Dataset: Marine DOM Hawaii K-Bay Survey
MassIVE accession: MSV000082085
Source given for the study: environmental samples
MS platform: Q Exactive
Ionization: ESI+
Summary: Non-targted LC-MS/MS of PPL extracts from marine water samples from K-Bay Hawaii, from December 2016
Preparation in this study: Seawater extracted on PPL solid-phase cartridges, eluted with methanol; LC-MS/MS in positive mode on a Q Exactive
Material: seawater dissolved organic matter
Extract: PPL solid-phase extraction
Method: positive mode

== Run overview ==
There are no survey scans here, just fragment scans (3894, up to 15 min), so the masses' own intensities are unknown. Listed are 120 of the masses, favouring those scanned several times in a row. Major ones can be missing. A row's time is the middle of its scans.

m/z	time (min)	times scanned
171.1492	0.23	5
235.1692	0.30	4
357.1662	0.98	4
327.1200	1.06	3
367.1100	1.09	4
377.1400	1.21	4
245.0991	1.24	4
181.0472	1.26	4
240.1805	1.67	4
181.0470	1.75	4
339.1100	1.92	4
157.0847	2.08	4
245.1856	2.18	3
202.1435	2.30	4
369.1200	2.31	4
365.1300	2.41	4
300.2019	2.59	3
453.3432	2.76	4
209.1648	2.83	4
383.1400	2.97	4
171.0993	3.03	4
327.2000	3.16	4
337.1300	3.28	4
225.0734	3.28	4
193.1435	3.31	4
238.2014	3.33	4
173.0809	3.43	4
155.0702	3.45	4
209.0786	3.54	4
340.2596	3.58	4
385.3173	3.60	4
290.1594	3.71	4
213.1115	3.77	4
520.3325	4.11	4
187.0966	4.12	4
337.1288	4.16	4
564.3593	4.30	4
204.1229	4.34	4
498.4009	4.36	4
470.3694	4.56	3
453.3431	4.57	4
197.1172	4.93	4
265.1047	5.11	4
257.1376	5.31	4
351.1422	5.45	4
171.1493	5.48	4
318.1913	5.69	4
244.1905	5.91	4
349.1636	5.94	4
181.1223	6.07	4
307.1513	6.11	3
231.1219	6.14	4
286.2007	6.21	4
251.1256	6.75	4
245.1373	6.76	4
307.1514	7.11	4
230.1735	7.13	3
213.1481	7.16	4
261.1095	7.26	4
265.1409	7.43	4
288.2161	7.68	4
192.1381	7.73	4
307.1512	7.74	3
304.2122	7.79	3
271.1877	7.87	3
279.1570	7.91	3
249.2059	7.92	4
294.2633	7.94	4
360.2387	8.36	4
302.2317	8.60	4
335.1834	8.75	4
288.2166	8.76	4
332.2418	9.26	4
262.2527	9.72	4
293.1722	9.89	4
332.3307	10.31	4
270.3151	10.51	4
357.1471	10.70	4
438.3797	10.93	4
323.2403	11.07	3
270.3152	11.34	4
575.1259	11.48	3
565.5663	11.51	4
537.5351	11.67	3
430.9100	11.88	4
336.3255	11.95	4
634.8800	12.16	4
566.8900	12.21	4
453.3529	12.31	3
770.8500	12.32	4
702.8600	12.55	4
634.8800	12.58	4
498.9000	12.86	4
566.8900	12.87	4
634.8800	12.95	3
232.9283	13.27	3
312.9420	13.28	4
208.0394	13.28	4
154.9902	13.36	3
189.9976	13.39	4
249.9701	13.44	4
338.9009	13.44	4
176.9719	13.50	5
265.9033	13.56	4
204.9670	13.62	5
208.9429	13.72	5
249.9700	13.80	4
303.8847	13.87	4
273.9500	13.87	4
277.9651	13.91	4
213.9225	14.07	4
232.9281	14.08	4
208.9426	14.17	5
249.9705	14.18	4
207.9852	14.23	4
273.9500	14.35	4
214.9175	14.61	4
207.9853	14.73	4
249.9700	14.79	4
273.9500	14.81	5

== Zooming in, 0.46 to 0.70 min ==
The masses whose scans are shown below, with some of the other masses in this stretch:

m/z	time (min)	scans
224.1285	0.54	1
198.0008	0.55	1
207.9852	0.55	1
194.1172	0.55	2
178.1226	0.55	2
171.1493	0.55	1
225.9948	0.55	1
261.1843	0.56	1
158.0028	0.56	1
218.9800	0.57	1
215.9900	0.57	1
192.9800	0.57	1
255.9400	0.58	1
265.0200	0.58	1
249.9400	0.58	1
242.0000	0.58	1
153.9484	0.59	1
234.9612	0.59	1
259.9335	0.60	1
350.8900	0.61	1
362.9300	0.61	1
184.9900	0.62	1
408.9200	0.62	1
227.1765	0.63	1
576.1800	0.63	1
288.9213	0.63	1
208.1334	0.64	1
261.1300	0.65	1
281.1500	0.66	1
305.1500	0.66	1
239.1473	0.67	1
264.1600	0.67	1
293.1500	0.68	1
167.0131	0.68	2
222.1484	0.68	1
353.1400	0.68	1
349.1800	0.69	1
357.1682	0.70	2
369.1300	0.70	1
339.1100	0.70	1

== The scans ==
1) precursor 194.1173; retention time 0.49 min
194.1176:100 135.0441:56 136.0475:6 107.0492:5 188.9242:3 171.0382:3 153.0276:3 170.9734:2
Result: The ion is C11H16NO2+.
Peaks: 107.0492 = C7H7O+ (C4H9NO lost); 135.0441 = C8H7O2+ (C3H9N lost); 194.1176 = C11H16NO2+ (precursor)

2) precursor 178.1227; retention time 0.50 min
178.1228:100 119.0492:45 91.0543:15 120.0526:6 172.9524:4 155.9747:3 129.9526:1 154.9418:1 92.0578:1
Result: The ion is C11H16NO+.
Peaks: 91.0543 = C7H7+ (C4H9NO lost); 119.0492 = C8H7O+ (C3H9N lost); 178.1228 = C11H16NO+ (precursor)

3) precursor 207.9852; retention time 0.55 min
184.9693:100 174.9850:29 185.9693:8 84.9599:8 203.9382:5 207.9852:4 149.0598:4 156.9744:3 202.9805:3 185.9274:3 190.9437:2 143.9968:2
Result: Likely inorganic or metal-containing ion.

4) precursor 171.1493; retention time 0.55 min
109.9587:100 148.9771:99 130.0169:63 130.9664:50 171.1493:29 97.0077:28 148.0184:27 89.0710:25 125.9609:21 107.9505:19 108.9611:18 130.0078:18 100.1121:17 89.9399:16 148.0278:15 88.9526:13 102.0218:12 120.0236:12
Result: Ion formula probably C9H19N2O+. This scan alone may not settle the call. Much of the strong signal is not assigned to this ion.

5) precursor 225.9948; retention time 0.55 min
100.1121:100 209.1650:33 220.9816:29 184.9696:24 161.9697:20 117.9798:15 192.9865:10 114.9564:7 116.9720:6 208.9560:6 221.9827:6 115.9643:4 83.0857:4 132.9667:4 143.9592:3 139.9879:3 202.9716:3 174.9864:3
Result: Likely inorganic or metal-containing ion.

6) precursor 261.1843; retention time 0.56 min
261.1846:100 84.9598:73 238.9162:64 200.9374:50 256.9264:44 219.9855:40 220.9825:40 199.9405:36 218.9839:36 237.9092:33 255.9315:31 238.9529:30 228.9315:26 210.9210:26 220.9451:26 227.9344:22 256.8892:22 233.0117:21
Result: Ion formula probably C17H25O2+. This scan alone may not settle the call. Much of the strong signal is not assigned to this ion.

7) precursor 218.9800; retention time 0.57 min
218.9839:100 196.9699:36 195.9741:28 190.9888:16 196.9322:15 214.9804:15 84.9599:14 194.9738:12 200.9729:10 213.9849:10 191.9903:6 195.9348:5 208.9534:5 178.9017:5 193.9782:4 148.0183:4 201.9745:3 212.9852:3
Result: Likely inorganic or metal-containing ion.

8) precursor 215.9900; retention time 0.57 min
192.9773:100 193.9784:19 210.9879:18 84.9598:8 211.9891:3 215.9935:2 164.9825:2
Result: Likely inorganic or metal-containing ion.

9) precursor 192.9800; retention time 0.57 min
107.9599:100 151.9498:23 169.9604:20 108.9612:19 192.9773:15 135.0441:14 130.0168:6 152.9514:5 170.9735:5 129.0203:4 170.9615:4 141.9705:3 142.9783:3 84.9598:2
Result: Likely inorganic or metal-containing ion.

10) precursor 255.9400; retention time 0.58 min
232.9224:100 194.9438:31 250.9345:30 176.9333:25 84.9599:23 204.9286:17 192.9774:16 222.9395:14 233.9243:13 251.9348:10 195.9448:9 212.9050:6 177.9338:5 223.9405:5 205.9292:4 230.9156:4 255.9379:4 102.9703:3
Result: Likely inorganic or metal-containing ion.

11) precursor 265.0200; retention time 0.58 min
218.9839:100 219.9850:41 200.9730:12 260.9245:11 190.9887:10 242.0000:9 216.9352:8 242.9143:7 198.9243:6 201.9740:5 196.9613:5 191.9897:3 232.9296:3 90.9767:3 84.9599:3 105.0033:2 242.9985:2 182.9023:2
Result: Likely inorganic or metal-containing ion.

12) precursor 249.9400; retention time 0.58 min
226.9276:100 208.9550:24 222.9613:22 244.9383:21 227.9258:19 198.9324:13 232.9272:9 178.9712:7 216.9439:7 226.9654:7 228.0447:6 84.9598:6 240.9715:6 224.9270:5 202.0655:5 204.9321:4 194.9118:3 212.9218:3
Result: Likely inorganic or metal-containing ion.

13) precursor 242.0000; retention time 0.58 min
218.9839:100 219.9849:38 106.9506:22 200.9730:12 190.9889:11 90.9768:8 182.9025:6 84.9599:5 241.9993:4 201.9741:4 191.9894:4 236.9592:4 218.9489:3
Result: Likely inorganic or metal-containing ion.

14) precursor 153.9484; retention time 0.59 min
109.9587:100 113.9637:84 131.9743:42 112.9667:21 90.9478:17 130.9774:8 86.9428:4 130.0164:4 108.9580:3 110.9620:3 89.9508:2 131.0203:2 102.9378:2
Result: Likely inorganic or metal-containing ion.

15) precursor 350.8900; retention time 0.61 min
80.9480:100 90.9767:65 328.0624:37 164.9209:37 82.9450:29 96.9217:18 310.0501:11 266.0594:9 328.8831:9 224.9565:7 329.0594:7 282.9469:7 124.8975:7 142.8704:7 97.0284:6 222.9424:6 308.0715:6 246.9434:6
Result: Likely inorganic or metal-containing ion.

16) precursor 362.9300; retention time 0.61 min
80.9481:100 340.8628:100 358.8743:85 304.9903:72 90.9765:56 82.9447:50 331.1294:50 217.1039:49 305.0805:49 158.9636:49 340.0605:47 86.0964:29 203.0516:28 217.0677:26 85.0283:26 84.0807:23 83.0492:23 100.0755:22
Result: Likely salt cluster ion. This scan alone may not settle the call.

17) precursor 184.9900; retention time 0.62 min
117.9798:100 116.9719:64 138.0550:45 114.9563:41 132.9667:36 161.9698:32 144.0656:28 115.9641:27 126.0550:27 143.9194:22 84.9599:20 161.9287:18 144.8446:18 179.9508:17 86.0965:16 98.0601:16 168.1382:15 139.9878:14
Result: Likely inorganic or metal-containing ion. This scan alone may not settle the call.

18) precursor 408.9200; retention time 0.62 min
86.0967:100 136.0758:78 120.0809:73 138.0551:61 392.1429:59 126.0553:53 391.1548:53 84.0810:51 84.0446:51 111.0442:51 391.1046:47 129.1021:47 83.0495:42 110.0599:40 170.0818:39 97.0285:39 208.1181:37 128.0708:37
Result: Likely inorganic or metal-containing ion. This scan alone may not settle the call.

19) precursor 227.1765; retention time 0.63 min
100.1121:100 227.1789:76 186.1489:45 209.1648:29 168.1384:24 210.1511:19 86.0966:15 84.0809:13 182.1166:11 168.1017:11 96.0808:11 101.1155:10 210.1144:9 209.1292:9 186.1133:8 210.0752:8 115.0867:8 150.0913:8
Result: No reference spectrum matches. Formula candidates: C12H23N2O2+ 0.70. Under C12H23N2O2+: assigned ions: 209.1648 C12H21N2O+, 186.1489 C10H20NO2+, 168.1384 C10H18NO+, 168.1017 C9H14NO2+, 150.0913 C9H12NO+, 115.0867 C5H11N2O+, 100.1121 C6H14N+, 96.0808 C6H10N+, 86.0966 C5H12N+, 84.0809 C5H10N+. Losses from the precursor: NH3 to 210.1511.

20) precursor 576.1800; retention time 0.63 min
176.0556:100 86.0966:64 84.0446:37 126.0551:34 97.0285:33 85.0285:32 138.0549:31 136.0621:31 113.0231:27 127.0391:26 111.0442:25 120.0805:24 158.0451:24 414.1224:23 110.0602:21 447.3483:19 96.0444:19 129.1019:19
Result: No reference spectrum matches. No formula scored well. Small ions: 120.0805 C8H10N+, 113.0231 C5H5O3+, 86.0966 C5H12N+, 85.0285 C4H5O2+, 84.0446 C4H6NO+.

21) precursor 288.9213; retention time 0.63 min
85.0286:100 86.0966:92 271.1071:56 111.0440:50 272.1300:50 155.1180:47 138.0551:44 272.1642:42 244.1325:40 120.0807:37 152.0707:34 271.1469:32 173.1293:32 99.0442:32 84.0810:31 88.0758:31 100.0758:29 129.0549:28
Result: Likely inorganic or metal-containing ion. This scan alone may not settle the call.

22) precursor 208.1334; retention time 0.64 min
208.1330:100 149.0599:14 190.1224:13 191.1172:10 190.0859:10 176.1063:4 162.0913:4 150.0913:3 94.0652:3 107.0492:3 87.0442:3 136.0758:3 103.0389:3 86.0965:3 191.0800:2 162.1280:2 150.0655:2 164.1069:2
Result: Ion formula probably C12H18NO2+.
Peaks: 86.0965 = C5H12N+ (C7H6O2 lost); 87.0442 = C4H7O2+ (C8H11N lost); 94.0652 = C6H8N+ (C6H10O2 lost); 107.0492 = C7H7O+ (C5H11NO lost); 136.0758 = C8H10NO+ (C4H8O lost); 149.0599 = C9H9O2+ (C3H9N lost); 150.0913 = C9H12NO+ (C3H6O lost); 162.0913 = C10H12NO+ (C2H6O lost); 162.1280 = C11H16N+ (CH2O2 lost); 164.1069 = C10H14NO+ (C2H4O lost); 176.1063 = C11H14NO+ (CH4O lost); 190.1224 = C12H16NO+ (H2O lost); 208.1330 = C12H18NO2+ (precursor)

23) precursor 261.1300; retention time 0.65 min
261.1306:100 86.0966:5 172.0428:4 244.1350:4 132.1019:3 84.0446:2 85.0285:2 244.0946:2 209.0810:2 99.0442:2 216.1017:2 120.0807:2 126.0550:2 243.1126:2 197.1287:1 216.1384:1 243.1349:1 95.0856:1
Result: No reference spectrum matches. No formula scored well. Small ions: 95.0856 C7H11+.

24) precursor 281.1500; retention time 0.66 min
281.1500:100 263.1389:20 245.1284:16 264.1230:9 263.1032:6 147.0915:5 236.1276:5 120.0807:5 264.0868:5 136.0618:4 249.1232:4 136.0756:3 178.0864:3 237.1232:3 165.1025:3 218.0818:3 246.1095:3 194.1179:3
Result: Ion formula probably C14H21N2O4+.
Peaks: 120.0807 = C8H10N+ (C6H11NO4 lost); 136.0756 = C8H10NO+ (C6H11NO3 lost); 147.0915 = C9H11N2+ (C5H10O4 lost); 165.1025 = C9H13N2O+ (C5H8O3 lost); 178.0864 = C10H12NO2+ (C4H9NO2 lost); 194.1179 = C11H16NO2+ (C3H5NO2 lost); 218.0818 = C12H12NO3+; 236.1276 = C13H18NO3+ (CH3NO lost); 237.1232 = C12H17N2O3+ (C2H4O lost); 245.1284 = C14H17N2O2+ (2 H2O lost); 249.1232 = C13H17N2O3+ (CH4O lost); 263.1389 = C14H19N2O3+ (H2O lost); 264.1230 = C14H18NO4+ (NH3 lost); 281.1500 = C14H21N2O4+ (precursor)

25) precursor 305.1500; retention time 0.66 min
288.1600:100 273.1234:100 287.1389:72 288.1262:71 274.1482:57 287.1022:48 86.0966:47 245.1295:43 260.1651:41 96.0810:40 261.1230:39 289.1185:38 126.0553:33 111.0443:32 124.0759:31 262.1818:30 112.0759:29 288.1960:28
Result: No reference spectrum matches. No formula scored well. Losses from the precursor: H2O to 287.1389, CH4O to 273.1234, C2H4O2 to 245.1295. Small ions: 126.0553 C6H8NO2+, 112.0759 C6H10NO+, 111.0443 C6H7O2+, 96.0810 C6H10N+, 86.0966 C5H12N+.

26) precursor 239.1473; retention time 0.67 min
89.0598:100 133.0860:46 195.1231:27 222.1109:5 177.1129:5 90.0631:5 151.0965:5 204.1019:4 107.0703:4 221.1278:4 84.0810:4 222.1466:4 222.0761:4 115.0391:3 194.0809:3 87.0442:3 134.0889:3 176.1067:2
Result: Likely pentaethylene glycol, OCCOCCOCCOCCOCCO or a close isomer (C10H22O6, [M+H]+). Class: Organooxygen compounds.
Peaks: 89.0598 = C4H9O2+ (C6H14O4 lost); 133.0860 = C6H13O3+ (C4H10O3 lost); 151.0965 = C6H15O4+ (C4H8O2 lost); 177.1129 = C8H17O4+ (C2H6O2 lost); 195.1231 = C8H19O5+ (C2H4O lost)
Candidates for C10H22O6 [M+H]+, with the chance of each: pentaethylene glycol, OCCOCCOCCOCCOCCO, p=0.43; not listed, p=0.57

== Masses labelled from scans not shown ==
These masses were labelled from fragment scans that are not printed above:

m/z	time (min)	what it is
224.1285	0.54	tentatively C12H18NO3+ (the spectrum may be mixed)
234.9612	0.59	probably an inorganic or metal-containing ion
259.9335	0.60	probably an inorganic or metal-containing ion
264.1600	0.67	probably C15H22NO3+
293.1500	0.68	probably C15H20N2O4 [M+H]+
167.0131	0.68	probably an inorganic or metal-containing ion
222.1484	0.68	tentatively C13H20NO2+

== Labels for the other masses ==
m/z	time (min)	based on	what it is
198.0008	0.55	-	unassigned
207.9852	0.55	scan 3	probably an inorganic or metal-containing ion
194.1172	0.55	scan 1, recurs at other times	C11H16NO2+ (perhaps background, or a peak's tail)
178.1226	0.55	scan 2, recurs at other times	C11H16NO+ (perhaps background, or a peak's tail)
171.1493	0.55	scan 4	tentatively C9H19N2O+ (the spectrum may be mixed)
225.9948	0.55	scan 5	probably an inorganic or metal-containing ion
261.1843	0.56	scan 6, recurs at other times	tentatively C17H25O2+ (the spectrum may be mixed) (perhaps background, or a peak's tail)
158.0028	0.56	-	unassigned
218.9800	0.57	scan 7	probably an inorganic or metal-containing ion
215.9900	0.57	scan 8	probably an inorganic or metal-containing ion
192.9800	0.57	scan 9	probably an inorganic or metal-containing ion
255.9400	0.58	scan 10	probably an inorganic or metal-containing ion
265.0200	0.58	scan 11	probably an inorganic or metal-containing ion
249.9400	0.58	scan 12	probably an inorganic or metal-containing ion
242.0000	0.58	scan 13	probably an inorganic or metal-containing ion
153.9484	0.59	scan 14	probably an inorganic or metal-containing ion
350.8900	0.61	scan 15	probably an inorganic or metal-containing ion
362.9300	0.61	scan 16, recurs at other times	probably a salt cluster ion (perhaps background, or a peak's tail)
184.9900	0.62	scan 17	probably an inorganic or metal-containing ion
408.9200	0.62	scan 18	probably an inorganic or metal-containing ion
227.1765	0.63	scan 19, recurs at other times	unassigned (perhaps background, or a peak's tail)
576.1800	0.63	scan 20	unassigned
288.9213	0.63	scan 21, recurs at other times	probably an inorganic or metal-containing ion (perhaps background, or a peak's tail)
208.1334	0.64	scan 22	tentatively C12H18NO2+
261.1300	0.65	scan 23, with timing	probably [M+Na]+ of the molecule that gives 239.1473 (likely pentaethylene glycol or an isomer), usually a lab contaminant
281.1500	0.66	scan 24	tentatively C14H21N2O4+
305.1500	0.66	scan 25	unassigned
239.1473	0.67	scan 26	likely pentaethylene glycol or an isomer, C10H22O6 [M+H]+, usually a lab contaminant
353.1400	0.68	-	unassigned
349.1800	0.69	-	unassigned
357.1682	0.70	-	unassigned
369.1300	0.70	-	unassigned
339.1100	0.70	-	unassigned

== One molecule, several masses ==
- At 0.67 min, 2 masses probably come from one molecule, likely pentaethylene glycol or an isomer (C10H22O6), usually a lab contaminant: 239.1473 [M+H]+ and 261.1300 [M+Na]+.